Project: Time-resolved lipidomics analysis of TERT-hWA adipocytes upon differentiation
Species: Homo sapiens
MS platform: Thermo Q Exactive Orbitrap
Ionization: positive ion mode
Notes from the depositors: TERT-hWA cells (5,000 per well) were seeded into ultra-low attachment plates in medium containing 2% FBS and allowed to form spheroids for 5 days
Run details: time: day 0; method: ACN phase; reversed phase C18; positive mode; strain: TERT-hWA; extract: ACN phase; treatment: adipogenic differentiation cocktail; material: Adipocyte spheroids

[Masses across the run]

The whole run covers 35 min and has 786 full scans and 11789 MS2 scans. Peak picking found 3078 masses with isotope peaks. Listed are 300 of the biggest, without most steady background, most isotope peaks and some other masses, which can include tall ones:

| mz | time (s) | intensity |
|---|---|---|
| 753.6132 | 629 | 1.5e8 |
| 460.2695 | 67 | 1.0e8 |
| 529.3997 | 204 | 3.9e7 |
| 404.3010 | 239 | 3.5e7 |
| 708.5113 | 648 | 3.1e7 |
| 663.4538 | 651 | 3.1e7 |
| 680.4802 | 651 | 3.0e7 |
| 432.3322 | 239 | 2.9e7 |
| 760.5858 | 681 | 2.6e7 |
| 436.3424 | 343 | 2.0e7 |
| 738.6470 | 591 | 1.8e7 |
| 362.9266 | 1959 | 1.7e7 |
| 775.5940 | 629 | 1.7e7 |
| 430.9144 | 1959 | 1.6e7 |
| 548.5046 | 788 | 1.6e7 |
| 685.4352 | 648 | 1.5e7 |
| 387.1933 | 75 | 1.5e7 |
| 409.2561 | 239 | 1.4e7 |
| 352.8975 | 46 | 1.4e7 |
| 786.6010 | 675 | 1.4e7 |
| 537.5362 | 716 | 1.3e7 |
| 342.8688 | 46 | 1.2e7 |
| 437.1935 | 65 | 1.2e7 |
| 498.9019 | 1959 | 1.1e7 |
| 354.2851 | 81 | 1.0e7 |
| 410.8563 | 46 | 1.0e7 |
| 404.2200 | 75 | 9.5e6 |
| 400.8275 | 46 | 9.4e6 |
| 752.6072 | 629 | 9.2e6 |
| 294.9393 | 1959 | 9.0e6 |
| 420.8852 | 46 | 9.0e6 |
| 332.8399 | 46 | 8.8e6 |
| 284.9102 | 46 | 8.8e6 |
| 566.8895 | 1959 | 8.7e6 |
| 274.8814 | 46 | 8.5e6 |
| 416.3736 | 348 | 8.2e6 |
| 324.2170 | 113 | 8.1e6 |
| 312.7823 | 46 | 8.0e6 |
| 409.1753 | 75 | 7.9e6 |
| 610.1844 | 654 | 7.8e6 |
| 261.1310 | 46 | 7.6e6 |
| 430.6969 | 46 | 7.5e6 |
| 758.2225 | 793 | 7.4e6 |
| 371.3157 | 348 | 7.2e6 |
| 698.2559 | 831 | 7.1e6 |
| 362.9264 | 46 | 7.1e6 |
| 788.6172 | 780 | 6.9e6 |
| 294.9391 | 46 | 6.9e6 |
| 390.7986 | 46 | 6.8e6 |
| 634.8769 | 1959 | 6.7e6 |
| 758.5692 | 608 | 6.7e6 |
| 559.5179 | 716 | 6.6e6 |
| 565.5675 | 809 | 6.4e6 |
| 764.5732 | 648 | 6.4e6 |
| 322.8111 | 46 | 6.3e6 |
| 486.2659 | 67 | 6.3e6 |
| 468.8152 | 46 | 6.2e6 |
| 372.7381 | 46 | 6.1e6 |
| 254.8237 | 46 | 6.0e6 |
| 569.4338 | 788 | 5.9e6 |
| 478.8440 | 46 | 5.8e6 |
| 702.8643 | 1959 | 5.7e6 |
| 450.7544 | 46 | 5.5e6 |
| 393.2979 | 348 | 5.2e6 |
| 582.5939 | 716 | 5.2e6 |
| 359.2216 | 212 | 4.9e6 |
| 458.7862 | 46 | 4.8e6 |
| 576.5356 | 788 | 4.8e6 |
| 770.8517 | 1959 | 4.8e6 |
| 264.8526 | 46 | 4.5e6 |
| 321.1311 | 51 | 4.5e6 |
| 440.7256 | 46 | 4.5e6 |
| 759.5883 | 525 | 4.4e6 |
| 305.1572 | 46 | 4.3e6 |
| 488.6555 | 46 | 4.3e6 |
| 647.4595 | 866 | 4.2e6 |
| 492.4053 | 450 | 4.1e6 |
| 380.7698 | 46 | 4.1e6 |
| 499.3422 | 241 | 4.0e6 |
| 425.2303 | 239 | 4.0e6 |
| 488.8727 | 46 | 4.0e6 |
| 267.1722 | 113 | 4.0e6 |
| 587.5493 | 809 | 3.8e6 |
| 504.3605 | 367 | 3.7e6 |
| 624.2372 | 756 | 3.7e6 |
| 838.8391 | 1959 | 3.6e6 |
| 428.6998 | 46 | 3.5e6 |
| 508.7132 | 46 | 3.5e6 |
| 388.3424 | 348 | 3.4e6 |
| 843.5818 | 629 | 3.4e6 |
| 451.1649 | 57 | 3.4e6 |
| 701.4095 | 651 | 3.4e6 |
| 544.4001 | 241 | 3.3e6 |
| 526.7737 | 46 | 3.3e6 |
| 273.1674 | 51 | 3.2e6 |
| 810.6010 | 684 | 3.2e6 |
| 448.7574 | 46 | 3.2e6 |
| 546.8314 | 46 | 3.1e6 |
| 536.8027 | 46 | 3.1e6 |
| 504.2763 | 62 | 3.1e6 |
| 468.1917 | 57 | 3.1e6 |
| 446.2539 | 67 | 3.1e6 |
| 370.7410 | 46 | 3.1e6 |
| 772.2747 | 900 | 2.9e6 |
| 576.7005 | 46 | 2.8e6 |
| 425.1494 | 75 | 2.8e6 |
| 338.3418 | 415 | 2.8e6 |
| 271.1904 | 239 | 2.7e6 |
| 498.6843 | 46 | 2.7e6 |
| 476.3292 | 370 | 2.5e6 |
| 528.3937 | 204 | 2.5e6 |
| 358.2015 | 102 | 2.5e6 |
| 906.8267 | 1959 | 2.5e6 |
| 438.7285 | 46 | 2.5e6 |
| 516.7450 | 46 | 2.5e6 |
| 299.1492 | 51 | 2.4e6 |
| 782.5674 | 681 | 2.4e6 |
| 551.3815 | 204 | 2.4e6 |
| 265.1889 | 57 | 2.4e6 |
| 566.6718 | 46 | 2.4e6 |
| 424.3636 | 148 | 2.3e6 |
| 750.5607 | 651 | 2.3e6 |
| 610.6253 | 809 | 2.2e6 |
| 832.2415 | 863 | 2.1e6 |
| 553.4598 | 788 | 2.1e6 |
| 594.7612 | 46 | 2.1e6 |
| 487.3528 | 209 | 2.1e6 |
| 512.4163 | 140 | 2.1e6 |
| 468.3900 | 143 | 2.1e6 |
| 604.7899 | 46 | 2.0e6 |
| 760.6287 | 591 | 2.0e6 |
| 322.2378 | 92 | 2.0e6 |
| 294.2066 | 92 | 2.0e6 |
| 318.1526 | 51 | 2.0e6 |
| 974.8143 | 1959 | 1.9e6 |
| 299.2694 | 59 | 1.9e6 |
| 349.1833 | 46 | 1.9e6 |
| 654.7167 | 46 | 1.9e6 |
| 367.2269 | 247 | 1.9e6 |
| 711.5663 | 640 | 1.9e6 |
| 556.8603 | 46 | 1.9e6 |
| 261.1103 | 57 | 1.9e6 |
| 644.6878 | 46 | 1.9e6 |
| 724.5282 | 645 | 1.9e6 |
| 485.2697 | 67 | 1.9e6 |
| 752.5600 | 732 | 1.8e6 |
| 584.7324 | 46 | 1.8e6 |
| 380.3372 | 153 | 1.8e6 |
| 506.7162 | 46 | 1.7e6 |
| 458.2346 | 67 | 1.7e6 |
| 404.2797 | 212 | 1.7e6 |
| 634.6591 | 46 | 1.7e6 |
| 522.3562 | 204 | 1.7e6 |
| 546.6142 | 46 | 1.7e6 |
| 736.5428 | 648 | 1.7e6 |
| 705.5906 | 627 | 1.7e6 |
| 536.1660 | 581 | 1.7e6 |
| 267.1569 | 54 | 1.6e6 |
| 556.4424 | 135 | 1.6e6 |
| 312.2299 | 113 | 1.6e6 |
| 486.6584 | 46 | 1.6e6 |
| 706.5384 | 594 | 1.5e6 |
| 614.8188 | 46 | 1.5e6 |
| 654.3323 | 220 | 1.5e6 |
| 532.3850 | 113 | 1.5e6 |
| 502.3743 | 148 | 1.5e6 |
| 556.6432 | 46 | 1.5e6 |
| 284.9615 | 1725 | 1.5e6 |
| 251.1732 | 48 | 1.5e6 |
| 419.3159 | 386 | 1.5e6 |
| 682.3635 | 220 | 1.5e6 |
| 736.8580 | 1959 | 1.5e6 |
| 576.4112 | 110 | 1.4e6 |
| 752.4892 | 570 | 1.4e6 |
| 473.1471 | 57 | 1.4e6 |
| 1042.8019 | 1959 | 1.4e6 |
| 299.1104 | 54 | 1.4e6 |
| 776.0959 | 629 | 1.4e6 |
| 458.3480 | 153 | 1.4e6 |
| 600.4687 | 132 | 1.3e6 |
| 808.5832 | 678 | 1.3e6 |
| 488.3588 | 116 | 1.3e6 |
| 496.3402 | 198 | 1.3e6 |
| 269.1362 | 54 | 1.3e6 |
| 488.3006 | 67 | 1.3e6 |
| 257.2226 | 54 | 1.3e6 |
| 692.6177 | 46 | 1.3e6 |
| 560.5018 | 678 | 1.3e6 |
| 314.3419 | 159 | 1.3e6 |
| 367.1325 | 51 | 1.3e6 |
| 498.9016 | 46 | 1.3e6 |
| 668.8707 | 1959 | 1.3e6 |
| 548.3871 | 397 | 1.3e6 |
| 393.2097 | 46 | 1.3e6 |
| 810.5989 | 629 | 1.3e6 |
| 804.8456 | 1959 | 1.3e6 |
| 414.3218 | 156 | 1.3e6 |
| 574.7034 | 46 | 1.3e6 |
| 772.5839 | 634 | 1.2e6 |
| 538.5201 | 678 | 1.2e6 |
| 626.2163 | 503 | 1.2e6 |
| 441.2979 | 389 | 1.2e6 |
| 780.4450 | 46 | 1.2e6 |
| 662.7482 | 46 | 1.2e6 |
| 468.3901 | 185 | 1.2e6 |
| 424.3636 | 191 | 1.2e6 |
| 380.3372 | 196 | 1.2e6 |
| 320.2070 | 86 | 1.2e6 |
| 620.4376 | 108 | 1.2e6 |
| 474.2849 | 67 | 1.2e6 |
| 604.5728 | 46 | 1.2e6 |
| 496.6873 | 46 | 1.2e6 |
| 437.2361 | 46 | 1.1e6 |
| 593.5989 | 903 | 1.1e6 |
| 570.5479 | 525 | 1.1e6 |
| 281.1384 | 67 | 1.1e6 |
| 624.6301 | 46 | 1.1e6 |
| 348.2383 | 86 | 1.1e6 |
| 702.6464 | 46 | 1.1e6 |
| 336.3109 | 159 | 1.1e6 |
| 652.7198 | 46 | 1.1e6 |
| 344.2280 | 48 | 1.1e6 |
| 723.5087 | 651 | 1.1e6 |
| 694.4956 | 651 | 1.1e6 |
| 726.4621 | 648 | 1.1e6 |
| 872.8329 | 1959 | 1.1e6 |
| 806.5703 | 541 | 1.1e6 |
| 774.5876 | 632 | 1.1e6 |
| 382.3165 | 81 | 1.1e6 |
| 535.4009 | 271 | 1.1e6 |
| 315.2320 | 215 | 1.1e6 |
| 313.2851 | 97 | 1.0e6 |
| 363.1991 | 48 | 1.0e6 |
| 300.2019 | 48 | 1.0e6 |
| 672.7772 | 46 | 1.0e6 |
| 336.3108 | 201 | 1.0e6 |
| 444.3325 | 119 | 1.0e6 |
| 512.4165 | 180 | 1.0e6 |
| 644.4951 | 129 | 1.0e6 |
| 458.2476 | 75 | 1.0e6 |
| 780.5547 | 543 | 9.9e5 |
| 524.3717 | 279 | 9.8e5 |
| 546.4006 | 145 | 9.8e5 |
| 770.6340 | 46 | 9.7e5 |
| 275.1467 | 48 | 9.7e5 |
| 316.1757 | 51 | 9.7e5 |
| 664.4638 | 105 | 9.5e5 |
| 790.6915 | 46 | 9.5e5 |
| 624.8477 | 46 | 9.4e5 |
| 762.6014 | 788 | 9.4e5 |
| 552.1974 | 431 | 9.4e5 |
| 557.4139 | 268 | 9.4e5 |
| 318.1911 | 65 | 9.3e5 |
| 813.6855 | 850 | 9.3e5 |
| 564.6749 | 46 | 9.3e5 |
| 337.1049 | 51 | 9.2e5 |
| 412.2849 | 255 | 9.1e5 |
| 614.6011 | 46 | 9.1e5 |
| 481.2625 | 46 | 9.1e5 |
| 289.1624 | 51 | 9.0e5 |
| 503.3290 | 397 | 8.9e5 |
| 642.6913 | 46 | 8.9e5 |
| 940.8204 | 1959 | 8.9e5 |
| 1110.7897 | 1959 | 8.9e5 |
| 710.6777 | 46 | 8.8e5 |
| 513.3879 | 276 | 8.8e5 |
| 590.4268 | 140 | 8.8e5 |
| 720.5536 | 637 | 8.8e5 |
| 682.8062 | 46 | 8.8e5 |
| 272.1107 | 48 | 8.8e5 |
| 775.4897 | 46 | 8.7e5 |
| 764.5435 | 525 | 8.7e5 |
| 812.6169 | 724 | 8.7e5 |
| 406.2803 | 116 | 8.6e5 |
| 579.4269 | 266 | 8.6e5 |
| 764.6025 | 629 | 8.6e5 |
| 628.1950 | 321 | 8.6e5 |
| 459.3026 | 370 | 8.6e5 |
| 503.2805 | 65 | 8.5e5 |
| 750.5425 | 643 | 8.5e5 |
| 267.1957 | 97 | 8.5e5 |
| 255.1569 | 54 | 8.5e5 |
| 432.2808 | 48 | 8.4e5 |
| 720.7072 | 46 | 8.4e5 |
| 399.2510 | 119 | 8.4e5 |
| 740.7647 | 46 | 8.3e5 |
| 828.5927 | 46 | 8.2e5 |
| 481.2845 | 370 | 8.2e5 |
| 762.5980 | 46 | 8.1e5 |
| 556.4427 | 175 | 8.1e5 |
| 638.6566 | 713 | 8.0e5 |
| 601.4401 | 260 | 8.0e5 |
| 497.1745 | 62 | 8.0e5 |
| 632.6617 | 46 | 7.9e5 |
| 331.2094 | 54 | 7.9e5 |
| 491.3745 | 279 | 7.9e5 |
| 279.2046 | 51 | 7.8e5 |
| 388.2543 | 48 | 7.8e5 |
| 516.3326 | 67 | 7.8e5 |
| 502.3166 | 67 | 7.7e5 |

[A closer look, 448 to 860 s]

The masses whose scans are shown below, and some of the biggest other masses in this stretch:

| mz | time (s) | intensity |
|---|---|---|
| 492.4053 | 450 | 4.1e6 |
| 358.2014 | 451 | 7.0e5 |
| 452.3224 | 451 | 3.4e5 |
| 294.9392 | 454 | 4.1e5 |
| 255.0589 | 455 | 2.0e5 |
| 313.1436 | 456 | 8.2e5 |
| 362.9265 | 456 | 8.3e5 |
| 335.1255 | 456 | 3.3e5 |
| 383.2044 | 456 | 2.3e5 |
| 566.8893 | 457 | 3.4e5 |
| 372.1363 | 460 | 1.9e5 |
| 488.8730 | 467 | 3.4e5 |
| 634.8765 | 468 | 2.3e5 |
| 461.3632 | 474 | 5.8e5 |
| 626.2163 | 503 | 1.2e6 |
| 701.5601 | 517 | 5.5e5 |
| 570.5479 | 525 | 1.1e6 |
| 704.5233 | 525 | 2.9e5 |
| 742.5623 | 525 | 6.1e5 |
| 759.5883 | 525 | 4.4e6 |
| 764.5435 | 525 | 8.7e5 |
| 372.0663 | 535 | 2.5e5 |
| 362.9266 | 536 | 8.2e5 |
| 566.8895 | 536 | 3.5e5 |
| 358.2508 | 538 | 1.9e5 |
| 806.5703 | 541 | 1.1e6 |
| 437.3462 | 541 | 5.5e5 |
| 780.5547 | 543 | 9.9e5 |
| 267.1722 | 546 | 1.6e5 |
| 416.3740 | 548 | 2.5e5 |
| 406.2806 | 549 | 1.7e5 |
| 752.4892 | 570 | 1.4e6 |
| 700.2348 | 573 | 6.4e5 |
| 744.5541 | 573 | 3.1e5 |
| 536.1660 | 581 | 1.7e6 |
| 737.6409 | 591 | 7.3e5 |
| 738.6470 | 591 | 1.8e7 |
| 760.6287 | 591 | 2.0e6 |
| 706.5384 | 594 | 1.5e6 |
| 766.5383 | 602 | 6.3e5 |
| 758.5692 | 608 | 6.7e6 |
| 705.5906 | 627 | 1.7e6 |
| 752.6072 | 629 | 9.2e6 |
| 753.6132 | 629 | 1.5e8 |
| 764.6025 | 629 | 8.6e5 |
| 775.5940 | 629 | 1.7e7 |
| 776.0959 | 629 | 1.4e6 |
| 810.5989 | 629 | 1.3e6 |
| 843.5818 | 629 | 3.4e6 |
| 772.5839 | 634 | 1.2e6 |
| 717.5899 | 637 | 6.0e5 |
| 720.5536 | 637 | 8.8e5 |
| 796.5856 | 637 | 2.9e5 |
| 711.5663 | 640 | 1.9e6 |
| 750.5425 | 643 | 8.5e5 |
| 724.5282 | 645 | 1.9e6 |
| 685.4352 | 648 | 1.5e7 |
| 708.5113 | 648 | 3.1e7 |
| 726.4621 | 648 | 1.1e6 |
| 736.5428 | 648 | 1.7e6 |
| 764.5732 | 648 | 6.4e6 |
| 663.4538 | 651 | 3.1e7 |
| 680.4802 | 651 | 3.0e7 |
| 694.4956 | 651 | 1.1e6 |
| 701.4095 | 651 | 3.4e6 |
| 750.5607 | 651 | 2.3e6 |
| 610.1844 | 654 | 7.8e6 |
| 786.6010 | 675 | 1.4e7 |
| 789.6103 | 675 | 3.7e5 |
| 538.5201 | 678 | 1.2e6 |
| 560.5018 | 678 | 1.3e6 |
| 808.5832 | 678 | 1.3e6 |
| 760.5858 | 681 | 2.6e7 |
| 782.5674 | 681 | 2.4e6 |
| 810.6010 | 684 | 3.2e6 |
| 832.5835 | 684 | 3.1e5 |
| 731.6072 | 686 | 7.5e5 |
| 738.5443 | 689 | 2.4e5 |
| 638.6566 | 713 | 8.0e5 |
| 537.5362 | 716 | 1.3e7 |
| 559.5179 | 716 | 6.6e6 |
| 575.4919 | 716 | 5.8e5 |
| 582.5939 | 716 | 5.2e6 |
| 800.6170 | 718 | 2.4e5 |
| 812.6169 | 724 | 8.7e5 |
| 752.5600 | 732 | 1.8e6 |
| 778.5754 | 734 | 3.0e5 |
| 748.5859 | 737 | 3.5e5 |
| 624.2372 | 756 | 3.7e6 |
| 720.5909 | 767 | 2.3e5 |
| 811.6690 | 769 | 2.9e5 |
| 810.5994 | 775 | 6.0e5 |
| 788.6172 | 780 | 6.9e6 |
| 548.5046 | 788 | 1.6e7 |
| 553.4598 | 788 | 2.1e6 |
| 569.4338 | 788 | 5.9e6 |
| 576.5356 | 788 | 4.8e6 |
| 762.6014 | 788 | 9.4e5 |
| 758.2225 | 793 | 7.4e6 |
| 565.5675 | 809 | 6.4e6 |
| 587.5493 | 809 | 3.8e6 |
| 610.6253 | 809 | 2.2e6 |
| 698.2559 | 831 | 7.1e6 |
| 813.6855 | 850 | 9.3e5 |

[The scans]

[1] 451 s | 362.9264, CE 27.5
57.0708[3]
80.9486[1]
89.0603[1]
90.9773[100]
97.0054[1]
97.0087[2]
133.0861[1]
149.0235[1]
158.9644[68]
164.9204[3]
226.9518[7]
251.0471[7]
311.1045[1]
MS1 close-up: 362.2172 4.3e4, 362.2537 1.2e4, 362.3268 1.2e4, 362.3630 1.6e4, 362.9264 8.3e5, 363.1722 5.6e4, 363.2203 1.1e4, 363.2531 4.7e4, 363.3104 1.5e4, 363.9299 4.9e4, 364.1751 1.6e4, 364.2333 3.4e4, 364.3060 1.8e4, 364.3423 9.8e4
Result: Reads as salt cluster ion. (p = 0.94)

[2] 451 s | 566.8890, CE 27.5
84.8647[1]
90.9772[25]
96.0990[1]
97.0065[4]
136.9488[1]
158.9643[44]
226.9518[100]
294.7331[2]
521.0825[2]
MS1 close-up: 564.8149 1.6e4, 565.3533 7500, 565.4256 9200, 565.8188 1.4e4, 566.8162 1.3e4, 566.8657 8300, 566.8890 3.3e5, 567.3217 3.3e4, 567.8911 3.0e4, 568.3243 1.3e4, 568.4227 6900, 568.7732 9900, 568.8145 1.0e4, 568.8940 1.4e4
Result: Reads as salt cluster ion. (p = 0.80)

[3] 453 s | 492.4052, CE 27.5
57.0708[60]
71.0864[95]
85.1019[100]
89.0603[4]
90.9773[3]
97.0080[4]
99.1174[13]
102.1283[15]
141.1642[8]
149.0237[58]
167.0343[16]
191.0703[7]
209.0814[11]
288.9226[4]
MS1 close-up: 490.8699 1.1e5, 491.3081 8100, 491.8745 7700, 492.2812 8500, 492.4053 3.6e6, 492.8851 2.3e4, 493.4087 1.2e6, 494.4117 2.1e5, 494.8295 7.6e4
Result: Likely formula C30H50O4 ([M+NH4]+, ion C30H54NO4+). (p = 0.72). Likely class: Benzene and substituted derivatives.
Annotated peaks: m/z 57.0708 C4H9+; m/z 71.0864 C5H11+; m/z 85.1019 C6H13+; m/z 99.1174 C7H15+; m/z 141.1642 C10H21+; m/z 149.0237 C8H5O3+; m/z 167.0343 C8H7O4+; m/z 191.0703 C11H11O3+; m/z 209.0814 C11H13O4+

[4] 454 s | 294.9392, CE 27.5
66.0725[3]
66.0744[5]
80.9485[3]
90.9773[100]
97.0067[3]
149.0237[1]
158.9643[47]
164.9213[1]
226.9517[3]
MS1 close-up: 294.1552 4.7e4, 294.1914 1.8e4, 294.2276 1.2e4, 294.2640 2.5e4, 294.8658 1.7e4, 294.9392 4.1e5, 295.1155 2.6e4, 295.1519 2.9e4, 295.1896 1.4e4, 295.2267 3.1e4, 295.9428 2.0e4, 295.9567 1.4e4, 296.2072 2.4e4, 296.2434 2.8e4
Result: Reads as salt cluster ion. (p = 0.80)

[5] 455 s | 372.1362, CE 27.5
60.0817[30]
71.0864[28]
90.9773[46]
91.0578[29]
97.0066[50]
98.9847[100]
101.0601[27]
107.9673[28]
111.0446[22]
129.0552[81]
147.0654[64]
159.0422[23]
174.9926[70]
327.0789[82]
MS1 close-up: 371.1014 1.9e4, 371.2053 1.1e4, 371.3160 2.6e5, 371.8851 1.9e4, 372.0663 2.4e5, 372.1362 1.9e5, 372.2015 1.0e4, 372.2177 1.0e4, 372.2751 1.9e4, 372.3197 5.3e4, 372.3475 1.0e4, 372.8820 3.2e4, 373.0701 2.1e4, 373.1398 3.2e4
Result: Mass differences fit C2H7N to 327.0789. By mass alone: 147.0654 C6H11O4+, 129.0552 C6H9O3+, 111.0446 C6H7O2+, 101.0601 C5H9O2+. Formula: undetermined. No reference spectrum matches. The spectrum may be mixed.

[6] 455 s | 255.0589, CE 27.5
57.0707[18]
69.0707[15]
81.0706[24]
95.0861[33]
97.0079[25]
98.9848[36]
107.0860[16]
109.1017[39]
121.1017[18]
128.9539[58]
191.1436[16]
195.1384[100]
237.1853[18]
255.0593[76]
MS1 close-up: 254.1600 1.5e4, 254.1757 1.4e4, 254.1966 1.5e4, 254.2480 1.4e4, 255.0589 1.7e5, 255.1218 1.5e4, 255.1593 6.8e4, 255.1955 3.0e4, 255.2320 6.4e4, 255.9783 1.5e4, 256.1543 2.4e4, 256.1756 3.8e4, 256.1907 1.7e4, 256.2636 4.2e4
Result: Formula: undetermined. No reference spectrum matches. The spectrum may be mixed.

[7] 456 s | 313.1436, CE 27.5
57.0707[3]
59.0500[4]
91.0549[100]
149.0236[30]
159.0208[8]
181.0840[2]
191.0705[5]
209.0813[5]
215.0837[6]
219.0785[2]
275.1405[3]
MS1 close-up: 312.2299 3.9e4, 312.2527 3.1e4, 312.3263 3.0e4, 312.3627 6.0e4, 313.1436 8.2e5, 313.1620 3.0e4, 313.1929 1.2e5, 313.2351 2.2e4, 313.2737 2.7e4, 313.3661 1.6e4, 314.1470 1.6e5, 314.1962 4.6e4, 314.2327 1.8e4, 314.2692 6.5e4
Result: [M+H]+ of C19H20O4; probably Benzyl butyl phthalate, CCCCOC(=O)c1ccccc1C(=O)OCc1ccccc1 or a near isomer. (p = 0.83).
Annotated peaks: m/z 91.0549 C7H7+; m/z 149.0236 C8H5O3+; m/z 191.0705 C11H11O3+; m/z 209.0813 C11H13O4+

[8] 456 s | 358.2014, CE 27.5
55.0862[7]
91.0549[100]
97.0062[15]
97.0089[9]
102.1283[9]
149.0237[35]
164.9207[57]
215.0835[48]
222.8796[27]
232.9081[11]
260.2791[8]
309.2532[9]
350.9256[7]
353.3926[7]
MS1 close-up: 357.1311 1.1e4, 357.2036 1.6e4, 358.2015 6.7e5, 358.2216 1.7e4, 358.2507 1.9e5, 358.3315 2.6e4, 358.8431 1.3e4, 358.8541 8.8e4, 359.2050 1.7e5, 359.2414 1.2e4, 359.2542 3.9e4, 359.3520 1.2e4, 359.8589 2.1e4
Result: Best ion formula, uncertain: C21H28NO4+. The call may need more than this one scan. Some main peaks are unassigned, so the spectrum may be mixed.

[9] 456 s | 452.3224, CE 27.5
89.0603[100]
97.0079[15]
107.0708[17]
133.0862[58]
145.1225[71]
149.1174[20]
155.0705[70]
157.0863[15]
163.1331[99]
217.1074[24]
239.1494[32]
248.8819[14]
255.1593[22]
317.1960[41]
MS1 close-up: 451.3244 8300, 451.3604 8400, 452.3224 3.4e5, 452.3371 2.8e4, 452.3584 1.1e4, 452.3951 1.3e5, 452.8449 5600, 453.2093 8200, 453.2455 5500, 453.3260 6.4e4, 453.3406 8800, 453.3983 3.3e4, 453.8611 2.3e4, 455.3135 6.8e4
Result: Likely Bis[2-(2-butoxyethoxy)ethyl] hexandioate, CCCCOCCOCCOC(=O)CCCCC(=O)OCCOCCOCCCC (C22H42O8, [M+NH4]+). (p = 0.71).
Annotated peaks: m/z 89.0603 C4H9O2+; m/z 107.0708 C4H11O3+; m/z 133.0862 C6H13O3+; m/z 145.1225 C8H17O2+ (*CCOCCOCCCC); m/z 149.1174 C7H17O3+; m/z 155.0705 C8H11O3+; m/z 157.0863 C8H13O3+; m/z 163.1331 C8H19O3+ (*OCCOCCOCCCC); m/z 217.1074 C10H17O5+; m/z 239.1494 C10H23O6+
Structure candidates for C22H42O8 [M+NH4]+, most likely first: Bis[2-(2-butoxyethoxy)ethyl] hexandioate, CCCCOCCOCCOC(=O)CCCCC(=O)OCCOCCOCCCC, p=0.71; none of these, p=0.29

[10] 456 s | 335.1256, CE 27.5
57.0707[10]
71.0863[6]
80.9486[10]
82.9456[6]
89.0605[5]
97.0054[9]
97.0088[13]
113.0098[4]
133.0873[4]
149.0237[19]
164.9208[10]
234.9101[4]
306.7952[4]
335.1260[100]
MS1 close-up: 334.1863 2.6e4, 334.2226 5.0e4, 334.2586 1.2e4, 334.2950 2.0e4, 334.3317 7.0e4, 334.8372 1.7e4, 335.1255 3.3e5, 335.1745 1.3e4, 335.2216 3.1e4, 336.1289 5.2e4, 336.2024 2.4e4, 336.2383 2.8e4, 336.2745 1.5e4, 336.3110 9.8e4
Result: Composition C19H20NaO4+; not identified further. Another ion of the same compound would help confirm this.

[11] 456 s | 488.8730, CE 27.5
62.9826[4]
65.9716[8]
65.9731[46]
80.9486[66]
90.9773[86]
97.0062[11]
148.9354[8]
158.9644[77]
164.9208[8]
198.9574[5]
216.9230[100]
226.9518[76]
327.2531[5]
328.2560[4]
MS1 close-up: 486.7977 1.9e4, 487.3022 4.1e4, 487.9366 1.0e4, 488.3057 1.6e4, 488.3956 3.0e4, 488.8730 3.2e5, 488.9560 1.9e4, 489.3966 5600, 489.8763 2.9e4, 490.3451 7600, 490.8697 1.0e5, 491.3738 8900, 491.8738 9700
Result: Reads as inorganic or metal-containing ion. (p = 0.80)

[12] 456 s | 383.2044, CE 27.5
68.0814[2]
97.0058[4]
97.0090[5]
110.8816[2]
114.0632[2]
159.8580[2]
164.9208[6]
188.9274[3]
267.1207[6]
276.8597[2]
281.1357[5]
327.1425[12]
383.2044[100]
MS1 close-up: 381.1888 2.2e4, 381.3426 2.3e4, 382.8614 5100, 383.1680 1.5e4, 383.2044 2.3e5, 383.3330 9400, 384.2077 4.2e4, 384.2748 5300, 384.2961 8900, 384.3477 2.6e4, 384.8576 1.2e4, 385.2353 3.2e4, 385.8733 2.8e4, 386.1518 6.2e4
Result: [M+Na]+ of C18H32O7; best candidate, uncertain: Tributyl citrate, CCCCOC(=O)CC(O)(CC(=O)OCCCC)C(=O)OCCCC. (p = 0.63). Likely class: Carboxylic acids and derivatives. A better scan would help confirm this.
Annotated peaks: m/z 267.1207 C12H20NaO5+; m/z 281.1357 C13H22NaO5+; m/z 327.1425 C14H24NaO7+; m/z 383.2044 C18H32NaO7+ (precursor)
Structure candidates for C18H32O7 [M+Na]+, most likely first: Tributyl citrate, CCCCOC(=O)CC(O)(CC(=O)OCCCC)C(=O)OCCCC, p=0.63; tris(2-methylpropyl) 2-hydroxypropane-1,2,3-tricarboxylate, CC(C)COC(=O)CC(O)(CC(=O)OCC(C)C)C(=O)OCC(C)C, p=0.14; dibutyl 2-(1-butylperoxyethenyl)-2-hydroxybutanedioate, C=C(OOCCCC)C(O)(CC(=O)OCCCC)C(=O)OCCCC, p=0.03; none of these, p=0.20

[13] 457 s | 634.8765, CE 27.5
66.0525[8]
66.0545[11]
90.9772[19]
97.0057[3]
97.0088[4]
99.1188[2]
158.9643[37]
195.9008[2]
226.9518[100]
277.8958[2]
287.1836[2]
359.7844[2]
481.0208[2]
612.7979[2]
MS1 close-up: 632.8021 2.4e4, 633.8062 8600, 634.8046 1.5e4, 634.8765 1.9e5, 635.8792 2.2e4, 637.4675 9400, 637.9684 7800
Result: Reads as salt cluster ion. (p = 0.80)

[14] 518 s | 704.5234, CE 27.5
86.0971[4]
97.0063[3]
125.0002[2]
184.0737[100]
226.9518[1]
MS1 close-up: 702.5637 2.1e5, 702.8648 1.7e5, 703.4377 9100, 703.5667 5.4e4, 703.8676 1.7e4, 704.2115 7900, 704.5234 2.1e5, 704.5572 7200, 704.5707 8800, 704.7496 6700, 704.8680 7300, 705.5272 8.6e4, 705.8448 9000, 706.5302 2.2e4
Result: PC 30:1, C38H74NO8P, [M+H]+; phosphatidylcholine by its class-specific fragments.
Annotated peaks: m/z 86.0971 C5H12N+; m/z 184.0737 C5H15NO4P+

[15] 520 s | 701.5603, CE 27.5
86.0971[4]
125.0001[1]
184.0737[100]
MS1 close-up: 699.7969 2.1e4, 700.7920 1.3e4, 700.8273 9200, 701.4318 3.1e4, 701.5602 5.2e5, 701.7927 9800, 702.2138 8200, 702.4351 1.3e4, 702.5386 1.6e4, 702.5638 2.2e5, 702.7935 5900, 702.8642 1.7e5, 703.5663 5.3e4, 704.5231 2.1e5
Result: Likely formula C39H77N2O6P ([M+H]+, ion C39H78N2O6P+). (p = 1.00). Likely class: Sphingolipids.
Annotated peaks: m/z 184.0737 C5H15NO4P+

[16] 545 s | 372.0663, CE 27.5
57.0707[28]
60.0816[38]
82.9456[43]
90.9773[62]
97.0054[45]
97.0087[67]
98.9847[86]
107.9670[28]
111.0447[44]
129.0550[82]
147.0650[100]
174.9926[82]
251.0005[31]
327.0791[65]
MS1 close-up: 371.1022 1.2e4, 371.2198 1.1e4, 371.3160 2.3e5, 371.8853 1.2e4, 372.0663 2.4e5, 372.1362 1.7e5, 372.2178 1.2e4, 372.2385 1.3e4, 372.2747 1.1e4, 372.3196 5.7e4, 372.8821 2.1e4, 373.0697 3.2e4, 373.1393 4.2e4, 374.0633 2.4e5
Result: By mass alone: 129.0550 C6H9O3+, 111.0447 C6H7O2+. Formula: undetermined. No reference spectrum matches. The spectrum may be mixed.

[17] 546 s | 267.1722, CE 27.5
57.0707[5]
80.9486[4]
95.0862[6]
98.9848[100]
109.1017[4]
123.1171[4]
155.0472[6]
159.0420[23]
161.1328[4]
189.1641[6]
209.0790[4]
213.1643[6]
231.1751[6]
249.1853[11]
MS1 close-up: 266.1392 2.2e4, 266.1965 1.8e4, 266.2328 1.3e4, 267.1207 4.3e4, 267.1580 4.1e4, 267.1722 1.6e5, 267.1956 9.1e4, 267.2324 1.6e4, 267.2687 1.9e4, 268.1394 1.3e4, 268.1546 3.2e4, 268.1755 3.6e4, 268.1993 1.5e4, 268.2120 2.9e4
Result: [M+H]+ of C12H27O4P; probably Tributyl phosphate, CCCCOP(=O)(OCCCC)OCCCC or a near isomer. (p = 0.71) Likely class: Organic phosphoric acids and derivatives. The spectrum may be mixed.
Annotated peaks: m/z 57.0707 C4H9+; m/z 95.0862 C7H11+; m/z 98.9848 H4O4P+; m/z 155.0472 C4H12O4P+
Structure candidates for C12H27O4P [M+H]+, most likely first: Tributyl phosphate, CCCCOP(=O)(OCCCC)OCCCC, p=0.38; Triisobutyl phosphate, CC(C)COP(=O)(OCC(C)C)OCC(C)C, p=0.04; none of these, p=0.58

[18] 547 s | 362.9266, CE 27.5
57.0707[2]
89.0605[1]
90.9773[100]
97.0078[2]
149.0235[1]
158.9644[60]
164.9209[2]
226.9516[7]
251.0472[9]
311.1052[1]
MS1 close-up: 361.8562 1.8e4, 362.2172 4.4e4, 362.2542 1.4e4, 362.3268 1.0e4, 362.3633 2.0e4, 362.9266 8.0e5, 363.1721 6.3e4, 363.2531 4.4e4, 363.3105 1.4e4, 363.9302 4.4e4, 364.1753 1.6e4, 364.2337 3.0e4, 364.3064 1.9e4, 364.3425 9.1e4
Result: Reads as salt cluster ion. (p = 0.94)

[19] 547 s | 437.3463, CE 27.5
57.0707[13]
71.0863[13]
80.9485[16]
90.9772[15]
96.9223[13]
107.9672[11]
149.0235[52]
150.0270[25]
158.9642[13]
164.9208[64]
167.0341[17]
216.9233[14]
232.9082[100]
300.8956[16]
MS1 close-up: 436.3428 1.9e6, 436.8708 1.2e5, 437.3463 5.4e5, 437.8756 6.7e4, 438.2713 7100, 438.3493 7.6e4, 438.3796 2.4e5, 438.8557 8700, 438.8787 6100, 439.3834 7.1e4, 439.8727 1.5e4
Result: Composition C26H46NO4+; not identified further. The selected precursor is its M+1 isotope peak.

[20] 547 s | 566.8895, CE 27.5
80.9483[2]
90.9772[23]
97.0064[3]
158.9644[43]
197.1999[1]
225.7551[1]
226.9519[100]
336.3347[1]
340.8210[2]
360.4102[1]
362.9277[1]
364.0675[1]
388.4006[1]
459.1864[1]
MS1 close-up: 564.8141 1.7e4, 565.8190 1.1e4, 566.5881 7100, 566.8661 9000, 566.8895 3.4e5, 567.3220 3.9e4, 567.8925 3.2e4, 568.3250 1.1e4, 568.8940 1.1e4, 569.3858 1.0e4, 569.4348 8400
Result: Reads as salt cluster ion. (p = 0.80)

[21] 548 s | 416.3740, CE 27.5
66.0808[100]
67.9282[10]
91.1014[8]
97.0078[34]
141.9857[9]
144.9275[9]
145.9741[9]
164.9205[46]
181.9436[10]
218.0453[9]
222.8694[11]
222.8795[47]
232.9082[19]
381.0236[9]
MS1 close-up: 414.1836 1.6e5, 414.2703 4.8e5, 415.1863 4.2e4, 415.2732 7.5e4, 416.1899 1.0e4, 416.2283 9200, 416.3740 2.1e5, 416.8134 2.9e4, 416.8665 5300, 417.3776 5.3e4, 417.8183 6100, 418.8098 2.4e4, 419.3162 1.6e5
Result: Best ion formula, uncertain: C24H50NO4+. A better scan would help confirm this. Some main peaks are unassigned, so the spectrum may be mixed.

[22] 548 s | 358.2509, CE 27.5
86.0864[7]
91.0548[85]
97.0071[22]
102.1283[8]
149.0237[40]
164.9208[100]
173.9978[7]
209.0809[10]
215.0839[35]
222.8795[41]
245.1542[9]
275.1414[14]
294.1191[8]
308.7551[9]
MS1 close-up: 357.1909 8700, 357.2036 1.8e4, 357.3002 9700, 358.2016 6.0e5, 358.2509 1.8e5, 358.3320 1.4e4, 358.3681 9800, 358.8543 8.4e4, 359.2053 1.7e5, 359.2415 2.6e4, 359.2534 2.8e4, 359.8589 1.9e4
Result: By mass alone: 102.1283 C6H16N+, 91.0548 C7H7+. Possible markers: 91.0548 (benzyl or tropylium). Formula: undetermined. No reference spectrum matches. The spectrum may be mixed.

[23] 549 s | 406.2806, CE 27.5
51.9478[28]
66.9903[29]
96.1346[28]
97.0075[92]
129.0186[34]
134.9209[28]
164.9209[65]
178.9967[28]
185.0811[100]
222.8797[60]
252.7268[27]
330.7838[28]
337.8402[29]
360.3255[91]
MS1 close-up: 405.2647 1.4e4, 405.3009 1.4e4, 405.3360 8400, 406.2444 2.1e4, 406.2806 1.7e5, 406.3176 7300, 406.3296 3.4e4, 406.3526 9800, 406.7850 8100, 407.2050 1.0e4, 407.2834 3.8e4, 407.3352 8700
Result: Best ion formula, uncertain: C20H40NO7+. The call may need more than this one scan. Some main peaks are unassigned, so the spectrum may be mixed.

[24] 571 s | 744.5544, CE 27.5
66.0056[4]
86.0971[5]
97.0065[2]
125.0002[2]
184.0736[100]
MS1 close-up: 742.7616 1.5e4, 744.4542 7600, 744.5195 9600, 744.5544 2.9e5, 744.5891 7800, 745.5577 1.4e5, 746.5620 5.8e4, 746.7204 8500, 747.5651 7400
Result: Composition C41H79NO8P+; not identified further. (p = 1.00). Likely class: Glycerophospholipids.
Annotated peaks: m/z 86.0971 C5H12N+; m/z 184.0736 C5H15NO4P+

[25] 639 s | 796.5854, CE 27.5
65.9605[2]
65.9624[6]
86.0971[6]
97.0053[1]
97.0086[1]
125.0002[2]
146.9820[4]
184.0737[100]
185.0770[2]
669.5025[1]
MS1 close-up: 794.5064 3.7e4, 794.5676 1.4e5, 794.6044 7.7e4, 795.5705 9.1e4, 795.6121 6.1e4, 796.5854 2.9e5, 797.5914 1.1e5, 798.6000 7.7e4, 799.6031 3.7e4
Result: Likely formula C45H82NO8P ([M+H]+, ion C45H83NO8P+). (p = 0.97). Likely class: Glycerophospholipids.
Annotated peaks: m/z 86.0971 C5H12N+; m/z 184.0737 C5H15NO4P+

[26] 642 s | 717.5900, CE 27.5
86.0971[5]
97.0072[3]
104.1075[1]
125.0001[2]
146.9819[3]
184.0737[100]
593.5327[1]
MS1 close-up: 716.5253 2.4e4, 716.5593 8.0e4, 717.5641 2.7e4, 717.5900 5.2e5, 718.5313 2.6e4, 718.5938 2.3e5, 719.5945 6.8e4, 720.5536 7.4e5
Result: Likely formula C40H81N2O6P ([M+H]+, ion C40H82N2O6P+). (p = 0.94). Likely class: Sphingolipids.
Annotated peaks: m/z 86.0971 C5H12N+; m/z 184.0737 C5H15NO4P+

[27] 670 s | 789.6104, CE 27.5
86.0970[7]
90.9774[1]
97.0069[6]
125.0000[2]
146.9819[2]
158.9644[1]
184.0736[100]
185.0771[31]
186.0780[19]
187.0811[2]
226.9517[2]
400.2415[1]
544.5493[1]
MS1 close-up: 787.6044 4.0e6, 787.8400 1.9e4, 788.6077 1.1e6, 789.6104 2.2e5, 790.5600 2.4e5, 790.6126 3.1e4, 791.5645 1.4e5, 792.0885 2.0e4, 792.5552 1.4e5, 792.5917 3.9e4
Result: Best ion formula, uncertain: C43H86N2O8P+.
Annotated peaks: m/z 86.0970 C5H12N+; m/z 184.0736 C5H15NO4P+

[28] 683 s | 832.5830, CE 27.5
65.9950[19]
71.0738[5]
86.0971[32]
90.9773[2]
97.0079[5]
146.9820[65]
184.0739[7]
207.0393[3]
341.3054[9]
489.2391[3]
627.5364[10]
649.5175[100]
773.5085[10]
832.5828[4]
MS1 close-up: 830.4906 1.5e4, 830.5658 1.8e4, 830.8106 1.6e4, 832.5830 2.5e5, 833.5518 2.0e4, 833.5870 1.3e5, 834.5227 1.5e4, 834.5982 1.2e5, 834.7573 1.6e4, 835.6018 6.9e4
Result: Likely formula C46H84NO8P ([M+Na]+, ion C46H84NNaO8P+). (p = 0.94). Likely class: Glycerophospholipids.
Annotated peaks: m/z 65.9950 CHNNaO+; m/z 86.0971 C5H12N+; m/z 146.9820 C2H5NaO4P+; m/z 341.3054 C21H41O3+; m/z 627.5364 C41H71O4+; m/z 832.5828 C46H84NNaO8P+ (precursor)

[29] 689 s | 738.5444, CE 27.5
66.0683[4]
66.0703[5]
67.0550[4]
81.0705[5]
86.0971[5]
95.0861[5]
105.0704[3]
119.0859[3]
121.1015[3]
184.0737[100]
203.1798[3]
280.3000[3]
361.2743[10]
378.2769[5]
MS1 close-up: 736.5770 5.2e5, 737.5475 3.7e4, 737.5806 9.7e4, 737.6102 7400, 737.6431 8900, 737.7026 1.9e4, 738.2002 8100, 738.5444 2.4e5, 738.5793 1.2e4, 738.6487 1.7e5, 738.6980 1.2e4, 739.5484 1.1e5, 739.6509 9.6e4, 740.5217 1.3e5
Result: Lipid: PC O-34:5 (C42H76NO7P, [M+H]+).
Annotated peaks: m/z 67.0550 C5H7+; m/z 81.0705 C6H9+; m/z 86.0971 C5H12N+; m/z 95.0861 C7H11+; m/z 184.0737 C5H15NO4P+; m/z 361.2743 C23H37O3+; m/z 378.2769 C19H41NO4P+

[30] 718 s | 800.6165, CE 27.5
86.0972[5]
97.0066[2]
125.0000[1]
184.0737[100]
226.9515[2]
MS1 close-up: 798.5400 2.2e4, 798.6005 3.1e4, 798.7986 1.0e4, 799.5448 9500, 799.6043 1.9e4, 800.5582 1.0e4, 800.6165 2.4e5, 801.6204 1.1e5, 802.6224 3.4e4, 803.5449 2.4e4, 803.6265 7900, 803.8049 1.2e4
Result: Composition C45H87NO8P+; not identified further. (p = 1.00).
Annotated peaks: m/z 86.0972 C5H12N+; m/z 184.0737 C5H15NO4P+

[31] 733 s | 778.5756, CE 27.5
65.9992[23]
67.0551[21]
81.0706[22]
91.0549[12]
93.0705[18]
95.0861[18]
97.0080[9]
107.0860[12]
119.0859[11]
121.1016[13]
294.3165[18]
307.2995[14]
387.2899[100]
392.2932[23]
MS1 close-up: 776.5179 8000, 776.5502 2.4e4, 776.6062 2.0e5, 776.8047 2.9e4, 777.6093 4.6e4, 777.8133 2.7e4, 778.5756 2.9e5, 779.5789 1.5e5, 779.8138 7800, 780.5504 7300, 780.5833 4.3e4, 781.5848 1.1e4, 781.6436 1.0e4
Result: Composition C45H81NO7P+; not identified further. (p = 1.00). Likely class: Glycerophospholipids.
Annotated peaks: m/z 67.0551 C5H7+; m/z 81.0706 C6H9+; m/z 91.0549 C7H7+; m/z 93.0705 C7H9+; m/z 95.0861 C7H11+; m/z 107.0860 C8H11+; m/z 119.0859 C9H11+; m/z 121.1016 C9H13+; m/z 294.3165 C20H40N+; m/z 307.2995 C21H39O+; m/z 387.2899 C25H39O3+; m/z 392.2932 C20H43NO4P+

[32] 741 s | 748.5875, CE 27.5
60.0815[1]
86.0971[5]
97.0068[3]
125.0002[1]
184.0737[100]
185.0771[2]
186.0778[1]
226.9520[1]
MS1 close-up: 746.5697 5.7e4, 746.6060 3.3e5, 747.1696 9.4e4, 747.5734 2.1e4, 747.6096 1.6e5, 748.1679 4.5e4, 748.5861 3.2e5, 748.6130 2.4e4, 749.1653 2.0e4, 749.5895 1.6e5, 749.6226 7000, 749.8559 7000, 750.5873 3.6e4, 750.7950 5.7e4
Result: [M+H]+ of PC 33:0, C41H82NO8P (rule-based lipid annotation).
Annotated peaks: m/z 86.0971 C5H12N+; m/z 184.0737 C5H15NO4P+

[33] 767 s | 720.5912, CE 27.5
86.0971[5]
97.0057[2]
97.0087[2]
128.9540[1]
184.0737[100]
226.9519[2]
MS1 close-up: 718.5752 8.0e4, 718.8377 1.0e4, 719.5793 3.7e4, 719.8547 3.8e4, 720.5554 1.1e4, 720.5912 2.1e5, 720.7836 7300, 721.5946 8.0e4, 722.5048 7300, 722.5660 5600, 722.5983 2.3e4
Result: [M+H]+ of PC O-32:0, C40H82NO7P (rule-based lipid annotation).
Annotated peaks: m/z 86.0971 C5H12N+; m/z 184.0737 C5H15NO4P+

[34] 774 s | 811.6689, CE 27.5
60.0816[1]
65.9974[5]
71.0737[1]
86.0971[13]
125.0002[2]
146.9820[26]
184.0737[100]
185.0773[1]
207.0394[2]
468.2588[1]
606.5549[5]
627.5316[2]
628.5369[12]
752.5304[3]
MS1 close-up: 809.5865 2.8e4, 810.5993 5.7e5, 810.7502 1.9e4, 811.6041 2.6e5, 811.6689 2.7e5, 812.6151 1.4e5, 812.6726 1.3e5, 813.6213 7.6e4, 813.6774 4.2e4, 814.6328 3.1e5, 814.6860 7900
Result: [M+H]+ of SM 42:3;O2, C47H91N2O6P. (p = 0.95).
Annotated peaks: m/z 65.9974 C3NO+; m/z 86.0971 C5H12N+; m/z 184.0737 C5H15NO4P+

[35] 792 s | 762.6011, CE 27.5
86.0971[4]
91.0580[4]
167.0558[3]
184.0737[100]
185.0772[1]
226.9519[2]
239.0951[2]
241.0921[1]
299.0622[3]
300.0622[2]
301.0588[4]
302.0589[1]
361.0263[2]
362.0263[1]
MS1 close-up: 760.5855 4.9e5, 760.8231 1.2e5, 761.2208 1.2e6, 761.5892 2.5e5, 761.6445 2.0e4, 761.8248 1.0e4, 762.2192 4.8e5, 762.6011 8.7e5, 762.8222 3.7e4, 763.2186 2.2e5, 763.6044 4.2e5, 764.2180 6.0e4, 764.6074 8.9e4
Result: Level 3: PC 34:0 | C42H84NO8P | [M+H]+.
Annotated peaks: m/z 86.0971 C5H12N+; m/z 184.0737 C5H15NO4P+

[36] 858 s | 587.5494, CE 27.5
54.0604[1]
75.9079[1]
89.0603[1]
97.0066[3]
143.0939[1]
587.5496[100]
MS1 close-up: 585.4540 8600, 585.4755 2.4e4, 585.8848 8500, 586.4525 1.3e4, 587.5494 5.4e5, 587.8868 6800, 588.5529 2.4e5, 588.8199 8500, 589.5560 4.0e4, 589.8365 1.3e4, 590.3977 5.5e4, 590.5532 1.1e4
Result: Composition C36H72N2NaO2+; not identified further. Another ion of the same compound would help confirm this.

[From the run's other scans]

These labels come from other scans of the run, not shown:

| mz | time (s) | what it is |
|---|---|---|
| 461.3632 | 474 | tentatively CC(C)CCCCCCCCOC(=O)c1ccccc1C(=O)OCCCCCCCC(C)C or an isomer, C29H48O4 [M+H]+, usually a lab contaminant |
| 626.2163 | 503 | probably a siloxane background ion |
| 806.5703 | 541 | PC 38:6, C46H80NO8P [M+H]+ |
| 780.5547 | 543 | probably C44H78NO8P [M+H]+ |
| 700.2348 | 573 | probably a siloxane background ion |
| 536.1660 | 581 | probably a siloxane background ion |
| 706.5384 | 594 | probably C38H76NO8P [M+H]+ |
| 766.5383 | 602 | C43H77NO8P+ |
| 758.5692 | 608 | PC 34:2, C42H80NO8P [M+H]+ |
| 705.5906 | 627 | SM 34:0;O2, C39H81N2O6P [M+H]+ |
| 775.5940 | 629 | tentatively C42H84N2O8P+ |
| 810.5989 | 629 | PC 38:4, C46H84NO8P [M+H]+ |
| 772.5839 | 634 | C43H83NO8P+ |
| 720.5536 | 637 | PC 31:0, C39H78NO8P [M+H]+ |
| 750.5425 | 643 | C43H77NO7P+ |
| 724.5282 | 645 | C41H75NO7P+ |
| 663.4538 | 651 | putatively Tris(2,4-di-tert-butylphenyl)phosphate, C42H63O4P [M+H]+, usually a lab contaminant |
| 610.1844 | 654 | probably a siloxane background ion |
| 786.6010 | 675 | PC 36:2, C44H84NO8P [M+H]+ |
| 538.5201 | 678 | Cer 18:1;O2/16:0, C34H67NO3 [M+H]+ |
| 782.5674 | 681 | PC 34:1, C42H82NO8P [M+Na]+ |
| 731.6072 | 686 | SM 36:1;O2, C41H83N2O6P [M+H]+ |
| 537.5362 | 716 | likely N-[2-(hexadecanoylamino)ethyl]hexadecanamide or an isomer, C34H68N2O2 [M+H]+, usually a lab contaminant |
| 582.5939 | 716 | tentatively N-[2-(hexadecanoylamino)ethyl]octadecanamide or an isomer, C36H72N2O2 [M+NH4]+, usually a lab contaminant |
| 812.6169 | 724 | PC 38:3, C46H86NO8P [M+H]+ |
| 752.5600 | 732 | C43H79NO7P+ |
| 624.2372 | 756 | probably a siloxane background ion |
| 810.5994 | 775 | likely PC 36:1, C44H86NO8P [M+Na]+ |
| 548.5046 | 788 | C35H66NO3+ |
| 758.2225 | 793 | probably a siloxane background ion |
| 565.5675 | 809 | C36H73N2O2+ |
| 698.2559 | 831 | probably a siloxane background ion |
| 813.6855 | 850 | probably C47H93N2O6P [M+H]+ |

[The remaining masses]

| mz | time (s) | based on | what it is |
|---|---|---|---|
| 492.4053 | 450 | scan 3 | probably C30H50O4 [M+NH4]+ |
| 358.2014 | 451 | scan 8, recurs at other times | tentatively C21H28NO4+ (the spectrum may be mixed) (perhaps background, or a peak's tail) |
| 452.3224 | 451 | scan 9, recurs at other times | likely Bis[2-(2-butoxyethoxy)ethyl] hexandioate, C22H42O8 [M+NH4]+, usually a lab contaminant (perhaps background, or a peak's tail) |
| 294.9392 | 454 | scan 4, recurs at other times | probably a salt cluster ion (perhaps background, or a peak's tail) |
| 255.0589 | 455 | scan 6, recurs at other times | no label (perhaps background, or a peak's tail) |
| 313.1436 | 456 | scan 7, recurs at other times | likely Benzyl butyl phthalate or an isomer, C19H20O4 [M+H]+, usually a lab contaminant (perhaps background, or a peak's tail) |
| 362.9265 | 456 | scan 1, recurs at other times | probably a salt cluster ion (perhaps background, or a peak's tail) |
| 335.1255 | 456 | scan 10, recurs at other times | probably C19H20NaO4+ (perhaps background, or a peak's tail) |
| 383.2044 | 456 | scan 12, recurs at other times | tentatively Tributyl citrate, C18H32O7 [M+Na]+, usually a lab contaminant (perhaps background, or a peak's tail) |
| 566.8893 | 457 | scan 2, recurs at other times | probably a salt cluster ion (perhaps background, or a peak's tail) |
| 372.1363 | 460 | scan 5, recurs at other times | no label (perhaps background, or a peak's tail) |
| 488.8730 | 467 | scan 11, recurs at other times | probably an inorganic or metal-containing ion (perhaps background, or a peak's tail) |
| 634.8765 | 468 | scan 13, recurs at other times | probably a salt cluster ion (perhaps background, or a peak's tail) |
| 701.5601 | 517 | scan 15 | probably C39H77N2O6P [M+H]+ |
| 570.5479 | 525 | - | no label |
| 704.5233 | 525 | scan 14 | PC 30:1, C38H74NO8P [M+H]+ |
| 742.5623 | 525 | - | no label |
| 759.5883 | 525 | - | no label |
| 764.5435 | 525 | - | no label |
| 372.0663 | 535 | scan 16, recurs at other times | no label (perhaps background, or a peak's tail) |
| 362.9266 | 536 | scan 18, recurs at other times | probably a salt cluster ion (perhaps background, or a peak's tail) |
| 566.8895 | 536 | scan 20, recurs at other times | probably a salt cluster ion (perhaps background, or a peak's tail) |
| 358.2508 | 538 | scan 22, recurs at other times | no label (perhaps background, or a peak's tail) |
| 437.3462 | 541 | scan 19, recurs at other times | perhaps an isotope peak of C26H46NO4+ (perhaps background, or a peak's tail) |
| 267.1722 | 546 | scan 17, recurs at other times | likely Tributyl phosphate or an isomer, C12H27O4P [M+H]+ (the spectrum may be mixed), usually a lab contaminant (perhaps background, or a peak's tail) |
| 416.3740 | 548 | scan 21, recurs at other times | tentatively C24H50NO4+ (the spectrum may be mixed) (perhaps background, or a peak's tail) |
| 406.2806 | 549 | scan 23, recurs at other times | tentatively C20H40NO7+ (the spectrum may be mixed) (perhaps background, or a peak's tail) |
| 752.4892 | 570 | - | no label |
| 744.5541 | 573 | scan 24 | C41H79NO8P+ |
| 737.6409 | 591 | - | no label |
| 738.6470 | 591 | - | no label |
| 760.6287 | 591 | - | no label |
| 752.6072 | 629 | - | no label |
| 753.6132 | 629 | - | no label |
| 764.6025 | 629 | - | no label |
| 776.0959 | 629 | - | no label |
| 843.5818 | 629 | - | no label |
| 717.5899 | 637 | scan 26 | probably C40H81N2O6P [M+H]+ |
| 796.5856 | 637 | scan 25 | probably C45H82NO8P [M+H]+ |
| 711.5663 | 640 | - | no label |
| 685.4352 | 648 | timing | probably [M+Na]+ of the molecule that gives 663.4538 (putatively Tris(2,4-di-tert-butylphenyl)phosphate), usually a lab contaminant |
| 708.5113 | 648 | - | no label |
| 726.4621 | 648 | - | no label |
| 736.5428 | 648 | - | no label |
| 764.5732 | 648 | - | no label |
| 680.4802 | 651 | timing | probably [M+NH4]+ of the molecule that gives 663.4538 (putatively Tris(2,4-di-tert-butylphenyl)phosphate), usually a lab contaminant |
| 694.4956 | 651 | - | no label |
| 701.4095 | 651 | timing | probably [M+K]+ of the molecule that gives 663.4538 (putatively Tris(2,4-di-tert-butylphenyl)phosphate), usually a lab contaminant |
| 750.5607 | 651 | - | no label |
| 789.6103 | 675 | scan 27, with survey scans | probably an isotope peak of 786.6010, and not the ion that its scan alone suggests |
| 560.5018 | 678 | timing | probably [M+Na]+ of the molecule that gives 538.5201 (Cer 18:1;O2/16:0) |
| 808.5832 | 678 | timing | probably [M+Na]+ of the molecule that gives 786.6010 (PC 36:2) |
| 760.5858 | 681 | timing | probably [M+H]+ of the molecule that gives 782.5674 (PC 34:1) |
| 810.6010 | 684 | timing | probably [M+H]+ of the molecule that gives 832.5835 (C46H84NO8P) |
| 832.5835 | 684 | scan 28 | probably C46H84NO8P [M+Na]+ |
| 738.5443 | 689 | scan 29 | PC O-34:5, C42H76NO7P [M+H]+ |
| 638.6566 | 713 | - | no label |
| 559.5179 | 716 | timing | probably [M+Na]+ of the molecule that gives 537.5362 (likely N-[2-(hexadecanoylamino)ethyl]hexadecanamide or an isomer), usually a lab contaminant |
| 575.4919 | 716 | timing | probably [M+K]+ of the molecule that gives 537.5362 (likely N-[2-(hexadecanoylamino)ethyl]hexadecanamide or an isomer), usually a lab contaminant |
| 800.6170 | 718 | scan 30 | C45H87NO8P+ |
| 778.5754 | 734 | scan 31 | C45H81NO7P+ |
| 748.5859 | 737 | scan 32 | PC 33:0, C41H82NO8P [M+H]+ |
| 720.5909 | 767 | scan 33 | PC O-32:0, C40H82NO7P [M+H]+ |
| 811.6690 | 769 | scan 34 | SM 42:3;O2, C47H91N2O6P [M+H]+ |
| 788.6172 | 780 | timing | probably [M+H]+ of the molecule that gives 810.5994 (likely PC 36:1) |
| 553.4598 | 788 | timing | probably [M+Na]+ of the molecule that gives 548.5046 (C35H62O3) |
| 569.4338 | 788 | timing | probably [M+K]+ of the molecule that gives 548.5046 (C35H62O3) |
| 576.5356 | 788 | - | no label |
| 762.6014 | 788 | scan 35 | PC 34:0, C42H84NO8P [M+H]+ |
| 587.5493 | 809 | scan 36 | probably C36H72N2NaO2+ |
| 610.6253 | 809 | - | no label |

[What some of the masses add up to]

- At 651 s, 4 masses probably come from one molecule, putatively Tris(2,4-di-tert-butylphenyl)phosphate (C42H63O4P), usually a lab contaminant: 663.4538 [M+H]+, 685.4352 [M+Na]+, 680.4802 [M+NH4]+ and 701.4095 [M+K]+.
- At 675 s, 2 masses probably come from one molecule, PC 36:2 (C44H84NO8P): 786.6010 [M+H]+ and 808.5832 [M+Na]+.
- At 678 s, 2 masses probably come from one molecule, Cer 18:1;O2/16:0 (C34H67NO3): 538.5201 [M+H]+ and 560.5018 [M+Na]+.
- At 681 s, 2 masses probably come from one molecule, PC 34:1 (C42H82NO8P): 782.5674 [M+Na]+ and 760.5858 [M+H]+.
- At 684 s, 2 masses probably come from one molecule, C46H84NO8P: 832.5835 [M+Na]+ and 810.6010 [M+H]+.
- At 716 s, 3 masses probably come from one molecule, likely N-[2-(hexadecanoylamino)ethyl]hexadecanamide or an isomer (C34H68N2O2), usually a lab contaminant: 537.5362 [M+H]+, 559.5179 [M+Na]+ and 575.4919 [M+K]+.
- At 775 s, 2 masses probably come from one molecule, likely PC 36:1 (C44H86NO8P): 810.5994 [M+Na]+ and 788.6172 [M+H]+.
- At 788 s, 3 masses probably come from one molecule, C35H62O3: 548.5046 [M+NH4]+, 553.4598 [M+Na]+ and 569.4338 [M+K]+.